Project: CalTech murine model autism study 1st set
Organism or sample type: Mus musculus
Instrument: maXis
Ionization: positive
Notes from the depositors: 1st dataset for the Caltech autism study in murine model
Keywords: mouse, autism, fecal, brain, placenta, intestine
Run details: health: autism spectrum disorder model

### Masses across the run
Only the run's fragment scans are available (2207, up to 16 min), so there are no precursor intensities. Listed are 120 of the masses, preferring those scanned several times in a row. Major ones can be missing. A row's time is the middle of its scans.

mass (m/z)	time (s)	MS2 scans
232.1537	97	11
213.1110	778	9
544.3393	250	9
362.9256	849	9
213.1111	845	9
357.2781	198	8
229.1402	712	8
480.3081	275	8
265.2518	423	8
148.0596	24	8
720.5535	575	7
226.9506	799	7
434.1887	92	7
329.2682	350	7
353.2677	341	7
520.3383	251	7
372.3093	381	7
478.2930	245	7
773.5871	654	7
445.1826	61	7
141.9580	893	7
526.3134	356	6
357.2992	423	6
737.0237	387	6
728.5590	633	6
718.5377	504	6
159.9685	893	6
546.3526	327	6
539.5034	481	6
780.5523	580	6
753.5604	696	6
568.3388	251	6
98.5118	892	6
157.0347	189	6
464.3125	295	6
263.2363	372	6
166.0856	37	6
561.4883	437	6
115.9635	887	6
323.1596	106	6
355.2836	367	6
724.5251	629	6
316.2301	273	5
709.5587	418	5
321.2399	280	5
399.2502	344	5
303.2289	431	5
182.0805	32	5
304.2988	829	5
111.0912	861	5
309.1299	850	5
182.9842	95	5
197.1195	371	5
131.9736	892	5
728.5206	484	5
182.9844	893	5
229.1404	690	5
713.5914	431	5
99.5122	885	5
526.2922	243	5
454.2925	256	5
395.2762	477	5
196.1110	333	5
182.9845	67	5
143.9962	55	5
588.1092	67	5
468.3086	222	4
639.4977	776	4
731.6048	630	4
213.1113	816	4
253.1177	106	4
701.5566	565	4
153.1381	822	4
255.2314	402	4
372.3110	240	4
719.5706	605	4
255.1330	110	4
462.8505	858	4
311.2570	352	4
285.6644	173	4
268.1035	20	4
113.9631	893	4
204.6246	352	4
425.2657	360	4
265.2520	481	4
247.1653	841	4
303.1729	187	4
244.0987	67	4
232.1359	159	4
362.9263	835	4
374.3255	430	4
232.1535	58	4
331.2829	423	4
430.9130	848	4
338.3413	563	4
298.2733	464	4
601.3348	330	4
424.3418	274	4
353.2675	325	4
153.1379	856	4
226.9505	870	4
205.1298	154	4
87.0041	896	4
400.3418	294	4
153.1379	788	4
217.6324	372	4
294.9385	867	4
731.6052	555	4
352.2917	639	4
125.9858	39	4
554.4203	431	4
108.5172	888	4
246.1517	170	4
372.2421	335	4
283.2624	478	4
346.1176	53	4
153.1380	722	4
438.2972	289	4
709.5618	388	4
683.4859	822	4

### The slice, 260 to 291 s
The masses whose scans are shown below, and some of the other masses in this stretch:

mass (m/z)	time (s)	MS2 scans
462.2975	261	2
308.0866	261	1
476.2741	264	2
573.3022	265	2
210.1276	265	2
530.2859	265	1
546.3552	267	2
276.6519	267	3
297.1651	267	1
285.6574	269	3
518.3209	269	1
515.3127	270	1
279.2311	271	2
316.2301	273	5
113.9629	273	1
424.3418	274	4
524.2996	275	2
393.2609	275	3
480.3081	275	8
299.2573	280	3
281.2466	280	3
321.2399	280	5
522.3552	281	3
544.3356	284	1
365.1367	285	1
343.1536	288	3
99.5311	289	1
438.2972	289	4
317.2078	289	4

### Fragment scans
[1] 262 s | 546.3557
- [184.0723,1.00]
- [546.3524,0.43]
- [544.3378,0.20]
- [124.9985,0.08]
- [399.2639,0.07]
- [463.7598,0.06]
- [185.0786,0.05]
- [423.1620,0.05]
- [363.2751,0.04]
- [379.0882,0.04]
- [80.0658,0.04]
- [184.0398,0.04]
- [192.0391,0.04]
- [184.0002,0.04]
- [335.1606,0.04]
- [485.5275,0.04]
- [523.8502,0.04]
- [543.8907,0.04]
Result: C28H53NO7P+; most likely C28H52NO7P as [M+H]+. No structure assigned. (p = 0.83). Class: Glycerophospholipids.
Annotated peaks:
- m/z 124.9985 C2H6O4P+
- m/z 184.0398 C11H6NO2+
- m/z 184.0723 C5H15NO4P+
- m/z 399.2639 C22H40O4P+
- m/z 546.3524 C28H53NO7P+ precursor

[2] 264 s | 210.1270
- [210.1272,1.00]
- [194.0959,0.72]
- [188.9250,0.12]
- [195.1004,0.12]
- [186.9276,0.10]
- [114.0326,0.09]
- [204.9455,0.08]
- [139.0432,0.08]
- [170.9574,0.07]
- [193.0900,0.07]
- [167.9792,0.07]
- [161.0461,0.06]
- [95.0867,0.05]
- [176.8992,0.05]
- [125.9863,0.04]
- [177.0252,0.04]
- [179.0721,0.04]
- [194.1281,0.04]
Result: C15H16N+; most likely C15H15N as [M+H]+. No structure assigned. (p = 0.84).
Annotated peaks:
- m/z 194.0959 C14H12N+ (loss of CH4)
- m/z 210.1272 C15H16N+ precursor
Possible structures for C15H15N [M+H]+ (probability):
- 1,1,2-Trimethyl-1H-benzo[e]indole, CC1=Nc2ccc3ccccc3c2C1(C)C (0.40)
- none of these (0.60)

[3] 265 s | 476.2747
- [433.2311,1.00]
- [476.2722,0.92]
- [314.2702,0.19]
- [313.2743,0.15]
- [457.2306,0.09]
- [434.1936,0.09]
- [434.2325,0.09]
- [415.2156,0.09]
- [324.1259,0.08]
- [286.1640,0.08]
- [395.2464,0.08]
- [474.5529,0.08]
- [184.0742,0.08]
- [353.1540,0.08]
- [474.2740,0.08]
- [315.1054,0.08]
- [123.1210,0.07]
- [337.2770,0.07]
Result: A weak lead: LPE 16:0, C21H44NO7P, [M+Na]+. (p = 0.52).
Annotated peaks:
- m/z 313.2743 C19H37O3+
- m/z 433.2311 C19H39NaO7P+ (loss of C2H5N)
- m/z 476.2722 C21H44NNaO7P+ precursor

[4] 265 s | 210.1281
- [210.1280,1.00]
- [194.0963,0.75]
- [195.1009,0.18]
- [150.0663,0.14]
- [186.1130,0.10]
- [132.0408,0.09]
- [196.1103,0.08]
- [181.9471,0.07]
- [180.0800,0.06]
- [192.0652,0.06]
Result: C15H16N+; most likely C15H15N as [M+H]+. No structure assigned. A better scan would help confirm this. (p = 0.78).
Annotated peaks:
- m/z 180.0800 C13H10N+ (loss of C2H6)
- m/z 194.0963 C14H12N+ (loss of CH4)
- m/z 196.1103 C14H14N+ (loss of CH2)
- m/z 210.1280 C15H16N+ precursor
Possible structures for C15H15N [M+H]+ (probability):
- 1,1,2-Trimethyl-1H-benzo[e]indole, CC1=Nc2ccc3ccccc3c2C1(C)C (0.29)
- none of these (0.71)

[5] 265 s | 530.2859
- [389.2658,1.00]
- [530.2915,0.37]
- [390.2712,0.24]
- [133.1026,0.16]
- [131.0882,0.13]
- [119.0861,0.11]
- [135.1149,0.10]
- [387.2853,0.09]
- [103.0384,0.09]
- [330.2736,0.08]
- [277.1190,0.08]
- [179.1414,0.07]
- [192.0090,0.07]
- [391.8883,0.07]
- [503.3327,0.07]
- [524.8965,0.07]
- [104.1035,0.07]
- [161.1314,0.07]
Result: Ion formula probably C26H45NO8P+. (p = 0.83). Class: Glycerophospholipids.
Annotated peaks:
- m/z 103.0384 C4H7O3+
- m/z 119.0861 C9H11+
- m/z 161.1314 C12H17+
- m/z 179.1414 C12H19O+
- m/z 277.1190 C12H22O5P+
- m/z 387.2853 C25H39O3+
- m/z 389.2658 C24H37O4+
- m/z 530.2915 C26H45NO8P+ precursor

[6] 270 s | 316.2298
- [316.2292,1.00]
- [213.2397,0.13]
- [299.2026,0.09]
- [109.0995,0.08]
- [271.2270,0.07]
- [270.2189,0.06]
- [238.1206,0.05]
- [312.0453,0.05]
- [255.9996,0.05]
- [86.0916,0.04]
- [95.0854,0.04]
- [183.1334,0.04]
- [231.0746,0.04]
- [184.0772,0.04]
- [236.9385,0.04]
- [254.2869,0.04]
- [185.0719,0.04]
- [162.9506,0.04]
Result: Mass differences fit NH3 to 299.2026. Small ions: 95.0854 C7H11+. Formula: undetermined. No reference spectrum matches.

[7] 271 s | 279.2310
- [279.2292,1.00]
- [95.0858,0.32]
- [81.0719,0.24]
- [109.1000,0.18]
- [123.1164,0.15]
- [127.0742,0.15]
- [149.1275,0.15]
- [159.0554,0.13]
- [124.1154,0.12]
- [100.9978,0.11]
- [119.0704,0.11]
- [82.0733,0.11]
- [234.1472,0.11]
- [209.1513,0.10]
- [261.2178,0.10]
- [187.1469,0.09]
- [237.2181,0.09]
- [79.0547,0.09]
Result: The ion is C18H31O2+.

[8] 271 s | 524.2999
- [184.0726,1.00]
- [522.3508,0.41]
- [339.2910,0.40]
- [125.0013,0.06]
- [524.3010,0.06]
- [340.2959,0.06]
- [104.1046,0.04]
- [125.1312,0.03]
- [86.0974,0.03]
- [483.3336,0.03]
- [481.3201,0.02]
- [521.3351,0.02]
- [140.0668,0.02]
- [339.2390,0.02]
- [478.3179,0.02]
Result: C24H47NO9P+; most likely C24H46NO9P as [M+H]+. No structure assigned. (p = 0.88). Class: Glycerophospholipids.
Annotated peaks:
- m/z 184.0726 C5H15NO4P+
- m/z 524.3010 C24H47NO9P+ precursor

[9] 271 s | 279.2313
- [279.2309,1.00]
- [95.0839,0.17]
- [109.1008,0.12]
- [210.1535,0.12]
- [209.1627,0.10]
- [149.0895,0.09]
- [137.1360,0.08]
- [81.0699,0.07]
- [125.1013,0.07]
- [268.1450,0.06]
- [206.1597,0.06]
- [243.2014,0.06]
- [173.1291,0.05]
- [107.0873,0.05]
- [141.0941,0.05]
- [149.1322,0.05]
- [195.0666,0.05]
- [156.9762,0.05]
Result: The ion is C18H31O2+.

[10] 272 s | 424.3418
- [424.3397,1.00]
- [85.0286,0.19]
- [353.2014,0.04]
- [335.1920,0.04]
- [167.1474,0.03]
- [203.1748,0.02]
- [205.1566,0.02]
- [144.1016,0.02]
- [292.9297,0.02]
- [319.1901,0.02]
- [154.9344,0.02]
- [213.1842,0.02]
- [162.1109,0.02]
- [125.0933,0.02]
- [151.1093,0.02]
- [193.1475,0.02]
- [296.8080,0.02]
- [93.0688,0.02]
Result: Ion formula probably C25H46NO4+. (p = 0.83). Class: Fatty Acyls.
Annotated peaks:
- m/z 85.0286 C4H5O2+
- m/z 93.0688 C7H9+
- m/z 144.1016 C7H14NO2+
- m/z 162.1109 C7H16NO3+
- m/z 205.1566 C14H21O+
- m/z 213.1842 C13H25O2+
- m/z 424.3397 C25H46NO4+ precursor

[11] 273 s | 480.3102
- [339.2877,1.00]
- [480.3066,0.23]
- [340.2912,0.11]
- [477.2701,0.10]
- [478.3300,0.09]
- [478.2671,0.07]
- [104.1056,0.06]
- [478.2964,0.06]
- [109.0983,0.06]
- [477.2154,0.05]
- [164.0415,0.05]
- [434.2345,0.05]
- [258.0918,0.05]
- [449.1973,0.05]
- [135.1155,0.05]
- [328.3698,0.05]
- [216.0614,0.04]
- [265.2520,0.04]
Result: Ion formula probably C23H47NO7P+. (p = 0.81). Class: Glycerophospholipids.
Annotated peaks:
- m/z 104.1056 C5H14NO+
- m/z 135.1155 C10H15+
- m/z 216.0614 C5H15NO6P+
- m/z 265.2520 C18H33O+
- m/z 339.2877 C21H39O3+
- m/z 480.3066 C23H47NO7P+ precursor

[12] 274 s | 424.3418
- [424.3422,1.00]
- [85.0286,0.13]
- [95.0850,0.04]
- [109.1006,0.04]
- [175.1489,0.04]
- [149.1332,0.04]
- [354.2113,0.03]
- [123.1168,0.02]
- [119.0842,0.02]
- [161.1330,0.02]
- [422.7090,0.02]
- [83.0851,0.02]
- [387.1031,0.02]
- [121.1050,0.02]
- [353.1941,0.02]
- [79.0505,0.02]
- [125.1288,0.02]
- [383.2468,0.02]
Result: Ion formula probably C25H46NO4+.

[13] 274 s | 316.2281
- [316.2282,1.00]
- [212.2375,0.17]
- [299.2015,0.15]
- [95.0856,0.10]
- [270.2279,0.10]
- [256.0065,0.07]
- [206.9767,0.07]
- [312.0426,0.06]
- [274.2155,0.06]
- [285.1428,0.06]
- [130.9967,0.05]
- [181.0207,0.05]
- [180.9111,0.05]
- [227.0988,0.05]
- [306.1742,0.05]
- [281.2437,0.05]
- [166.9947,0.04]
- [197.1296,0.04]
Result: Mass differences fit NH3 to 299.2015. Small ions: 95.0856 C7H11+. Formula: undetermined. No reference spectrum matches.

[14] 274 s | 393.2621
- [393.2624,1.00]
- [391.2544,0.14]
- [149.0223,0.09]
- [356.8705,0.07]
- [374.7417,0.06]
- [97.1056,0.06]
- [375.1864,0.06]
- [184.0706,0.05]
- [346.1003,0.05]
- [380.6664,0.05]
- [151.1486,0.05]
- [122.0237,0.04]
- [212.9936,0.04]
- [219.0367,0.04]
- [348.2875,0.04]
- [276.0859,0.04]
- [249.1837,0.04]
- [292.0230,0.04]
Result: Small ions: 151.1486 C11H19+. Formula: undetermined. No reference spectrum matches.

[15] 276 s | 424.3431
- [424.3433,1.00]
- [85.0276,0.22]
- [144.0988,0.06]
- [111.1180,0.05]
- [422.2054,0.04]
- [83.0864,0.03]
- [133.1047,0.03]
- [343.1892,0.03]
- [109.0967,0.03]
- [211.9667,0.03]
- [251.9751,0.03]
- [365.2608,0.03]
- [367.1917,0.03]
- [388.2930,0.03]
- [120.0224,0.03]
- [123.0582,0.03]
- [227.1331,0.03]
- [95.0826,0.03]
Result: Ion formula probably C25H46NO4+.

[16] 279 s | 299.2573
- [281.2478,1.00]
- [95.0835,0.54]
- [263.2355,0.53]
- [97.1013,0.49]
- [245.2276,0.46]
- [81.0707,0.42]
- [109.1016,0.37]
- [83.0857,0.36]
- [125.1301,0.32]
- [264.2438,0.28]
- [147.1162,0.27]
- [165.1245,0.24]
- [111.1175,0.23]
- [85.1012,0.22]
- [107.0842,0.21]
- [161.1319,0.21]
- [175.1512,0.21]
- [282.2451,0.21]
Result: The ion is C18H35O3+.

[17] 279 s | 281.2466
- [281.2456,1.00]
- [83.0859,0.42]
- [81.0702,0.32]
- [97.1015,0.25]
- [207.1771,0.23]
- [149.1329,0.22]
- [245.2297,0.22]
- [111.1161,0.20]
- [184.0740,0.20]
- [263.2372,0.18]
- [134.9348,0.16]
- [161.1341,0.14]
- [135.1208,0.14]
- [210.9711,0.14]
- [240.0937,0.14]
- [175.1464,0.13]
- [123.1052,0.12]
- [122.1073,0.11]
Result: Candidate ion formulas, none certain: C18H33O2+, score 0.76. Assuming C18H33O2+: assigned ions: 263.2372 C18H31O+, 149.1329 C11H17+, 111.1161 C8H15+, 97.1015 C7H13+, 83.0859 C6H11+, 81.0702 C6H9+. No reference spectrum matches.

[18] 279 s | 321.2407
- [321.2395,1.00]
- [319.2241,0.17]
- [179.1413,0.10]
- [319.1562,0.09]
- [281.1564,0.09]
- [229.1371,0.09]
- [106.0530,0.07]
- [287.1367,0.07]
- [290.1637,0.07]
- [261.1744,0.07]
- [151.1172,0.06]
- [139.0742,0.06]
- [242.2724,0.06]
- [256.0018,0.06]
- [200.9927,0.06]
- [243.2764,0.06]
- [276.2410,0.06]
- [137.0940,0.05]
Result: The ion is C18H34NaO3+. Another ion of the same compound would help confirm this.

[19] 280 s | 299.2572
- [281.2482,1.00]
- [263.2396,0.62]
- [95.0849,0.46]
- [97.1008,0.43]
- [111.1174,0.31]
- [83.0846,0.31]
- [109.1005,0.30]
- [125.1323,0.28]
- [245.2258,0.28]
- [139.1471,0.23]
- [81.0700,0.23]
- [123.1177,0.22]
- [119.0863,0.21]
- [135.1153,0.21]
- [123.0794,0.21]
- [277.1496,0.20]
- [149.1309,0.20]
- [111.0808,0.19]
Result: The ion is C18H35O3+. (p = 1.00).
Annotated peaks:
- m/z 81.0700 C6H9+
- m/z 83.0846 C6H11+
- m/z 95.0849 C7H11+
- m/z 97.1008 C7H13+
- m/z 109.1005 C8H13+
- m/z 111.0808 C7H11O+
- m/z 111.1174 C8H15+
- m/z 123.0794 C8H11O+
- m/z 125.1323 C9H17+
- m/z 135.1153 C10H15+
- m/z 139.1471 C10H19+
- m/z 149.1309 C11H17+
- m/z 245.2258 C18H29+ (loss of 3 H2O)
- m/z 281.2482 C18H33O2+ (loss of H2O)

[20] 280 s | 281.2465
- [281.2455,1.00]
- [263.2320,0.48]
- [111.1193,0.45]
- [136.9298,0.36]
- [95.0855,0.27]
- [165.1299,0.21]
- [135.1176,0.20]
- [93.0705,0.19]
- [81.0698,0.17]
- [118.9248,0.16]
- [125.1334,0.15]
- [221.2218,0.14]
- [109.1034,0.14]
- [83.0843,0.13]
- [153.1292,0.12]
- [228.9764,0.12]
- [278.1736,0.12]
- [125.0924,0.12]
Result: The ion is C18H33O2+.

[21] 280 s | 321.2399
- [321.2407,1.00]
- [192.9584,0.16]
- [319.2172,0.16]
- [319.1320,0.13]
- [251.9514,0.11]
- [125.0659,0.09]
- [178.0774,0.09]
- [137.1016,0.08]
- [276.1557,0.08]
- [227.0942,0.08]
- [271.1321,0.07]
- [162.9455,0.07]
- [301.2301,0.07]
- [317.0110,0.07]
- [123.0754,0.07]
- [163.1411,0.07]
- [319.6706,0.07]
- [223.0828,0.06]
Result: The ion is C20H33O3+. A better scan would help confirm this.

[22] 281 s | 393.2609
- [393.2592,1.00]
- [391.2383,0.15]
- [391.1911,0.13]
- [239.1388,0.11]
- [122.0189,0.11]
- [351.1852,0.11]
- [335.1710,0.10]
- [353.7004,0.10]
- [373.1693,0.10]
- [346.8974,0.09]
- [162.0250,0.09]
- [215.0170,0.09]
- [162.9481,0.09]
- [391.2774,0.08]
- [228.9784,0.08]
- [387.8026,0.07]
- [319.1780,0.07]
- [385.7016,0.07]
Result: Ion formula probably C23H37O5+. A better scan would help confirm this.

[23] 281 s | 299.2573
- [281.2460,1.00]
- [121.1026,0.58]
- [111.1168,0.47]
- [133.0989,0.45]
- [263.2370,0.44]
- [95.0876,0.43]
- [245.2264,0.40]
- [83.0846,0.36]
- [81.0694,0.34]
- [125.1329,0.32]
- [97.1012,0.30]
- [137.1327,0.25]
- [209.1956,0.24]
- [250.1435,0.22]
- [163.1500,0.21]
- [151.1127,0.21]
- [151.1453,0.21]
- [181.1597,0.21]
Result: The ion is C18H35O3+.

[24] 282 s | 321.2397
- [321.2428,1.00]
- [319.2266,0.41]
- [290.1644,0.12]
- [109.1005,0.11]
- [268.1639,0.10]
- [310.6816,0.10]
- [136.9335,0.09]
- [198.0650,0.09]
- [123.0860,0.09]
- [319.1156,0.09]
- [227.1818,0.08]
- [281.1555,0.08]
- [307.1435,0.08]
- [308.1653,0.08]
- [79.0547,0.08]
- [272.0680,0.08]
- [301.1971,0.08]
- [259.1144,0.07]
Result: Ion formula probably C20H33O3+. A better scan would help confirm this.

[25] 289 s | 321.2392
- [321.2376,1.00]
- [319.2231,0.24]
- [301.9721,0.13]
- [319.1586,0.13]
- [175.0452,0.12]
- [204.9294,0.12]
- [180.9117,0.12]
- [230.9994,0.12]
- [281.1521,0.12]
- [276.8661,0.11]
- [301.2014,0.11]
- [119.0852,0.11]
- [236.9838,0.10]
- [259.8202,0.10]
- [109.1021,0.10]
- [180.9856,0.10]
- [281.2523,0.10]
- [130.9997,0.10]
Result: Small ions: 119.0852 C9H11+. Formula: undetermined. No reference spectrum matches.

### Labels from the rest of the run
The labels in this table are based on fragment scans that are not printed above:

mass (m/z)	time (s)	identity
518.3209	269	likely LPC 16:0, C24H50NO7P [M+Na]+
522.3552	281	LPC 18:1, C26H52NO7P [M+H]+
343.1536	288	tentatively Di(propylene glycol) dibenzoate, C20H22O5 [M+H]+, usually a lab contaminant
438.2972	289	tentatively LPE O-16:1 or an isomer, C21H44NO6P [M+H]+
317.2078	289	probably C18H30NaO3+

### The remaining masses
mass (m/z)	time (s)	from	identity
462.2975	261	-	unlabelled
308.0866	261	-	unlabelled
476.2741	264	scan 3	tentatively LPE 16:0, C21H44NO7P [M+Na]+
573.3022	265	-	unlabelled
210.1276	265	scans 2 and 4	probably C15H15N [M+H]+
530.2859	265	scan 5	tentatively C26H45NO8P+
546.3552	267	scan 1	probably C28H52NO7P [M+H]+
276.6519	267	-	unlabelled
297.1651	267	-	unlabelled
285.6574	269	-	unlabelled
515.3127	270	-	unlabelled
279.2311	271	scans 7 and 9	probably C18H31O2+
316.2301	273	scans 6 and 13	unlabelled
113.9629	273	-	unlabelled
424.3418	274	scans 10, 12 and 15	tentatively C25H46NO4+
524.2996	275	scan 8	probably C24H46NO9P [M+H]+
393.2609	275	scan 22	tentatively C23H37O5+
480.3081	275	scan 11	tentatively C23H47NO7P+
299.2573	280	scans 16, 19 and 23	probably C18H35O3+
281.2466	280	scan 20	probably C18H33O2+
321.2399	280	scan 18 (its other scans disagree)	probably C18H34NaO3+
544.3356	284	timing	probably [M+Na]+ of the molecule that gives 522.3552 (LPC 18:1)
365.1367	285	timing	probably [M+Na]+ of the molecule that gives 343.1536 (tentatively Di(propylene glycol) dibenzoate), usually a lab contaminant
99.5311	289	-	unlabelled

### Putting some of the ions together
- At 281 s, 2 masses probably come from one molecule, LPC 18:1 (C26H52NO7P): 522.3552 [M+H]+ and 544.3356 [M+Na]+.
- At 288 s, 2 masses probably come from one molecule, tentatively Di(propylene glycol) dibenzoate (C20H22O5), usually a lab contaminant: 343.1536 [M+H]+ and 365.1367 [M+Na]+.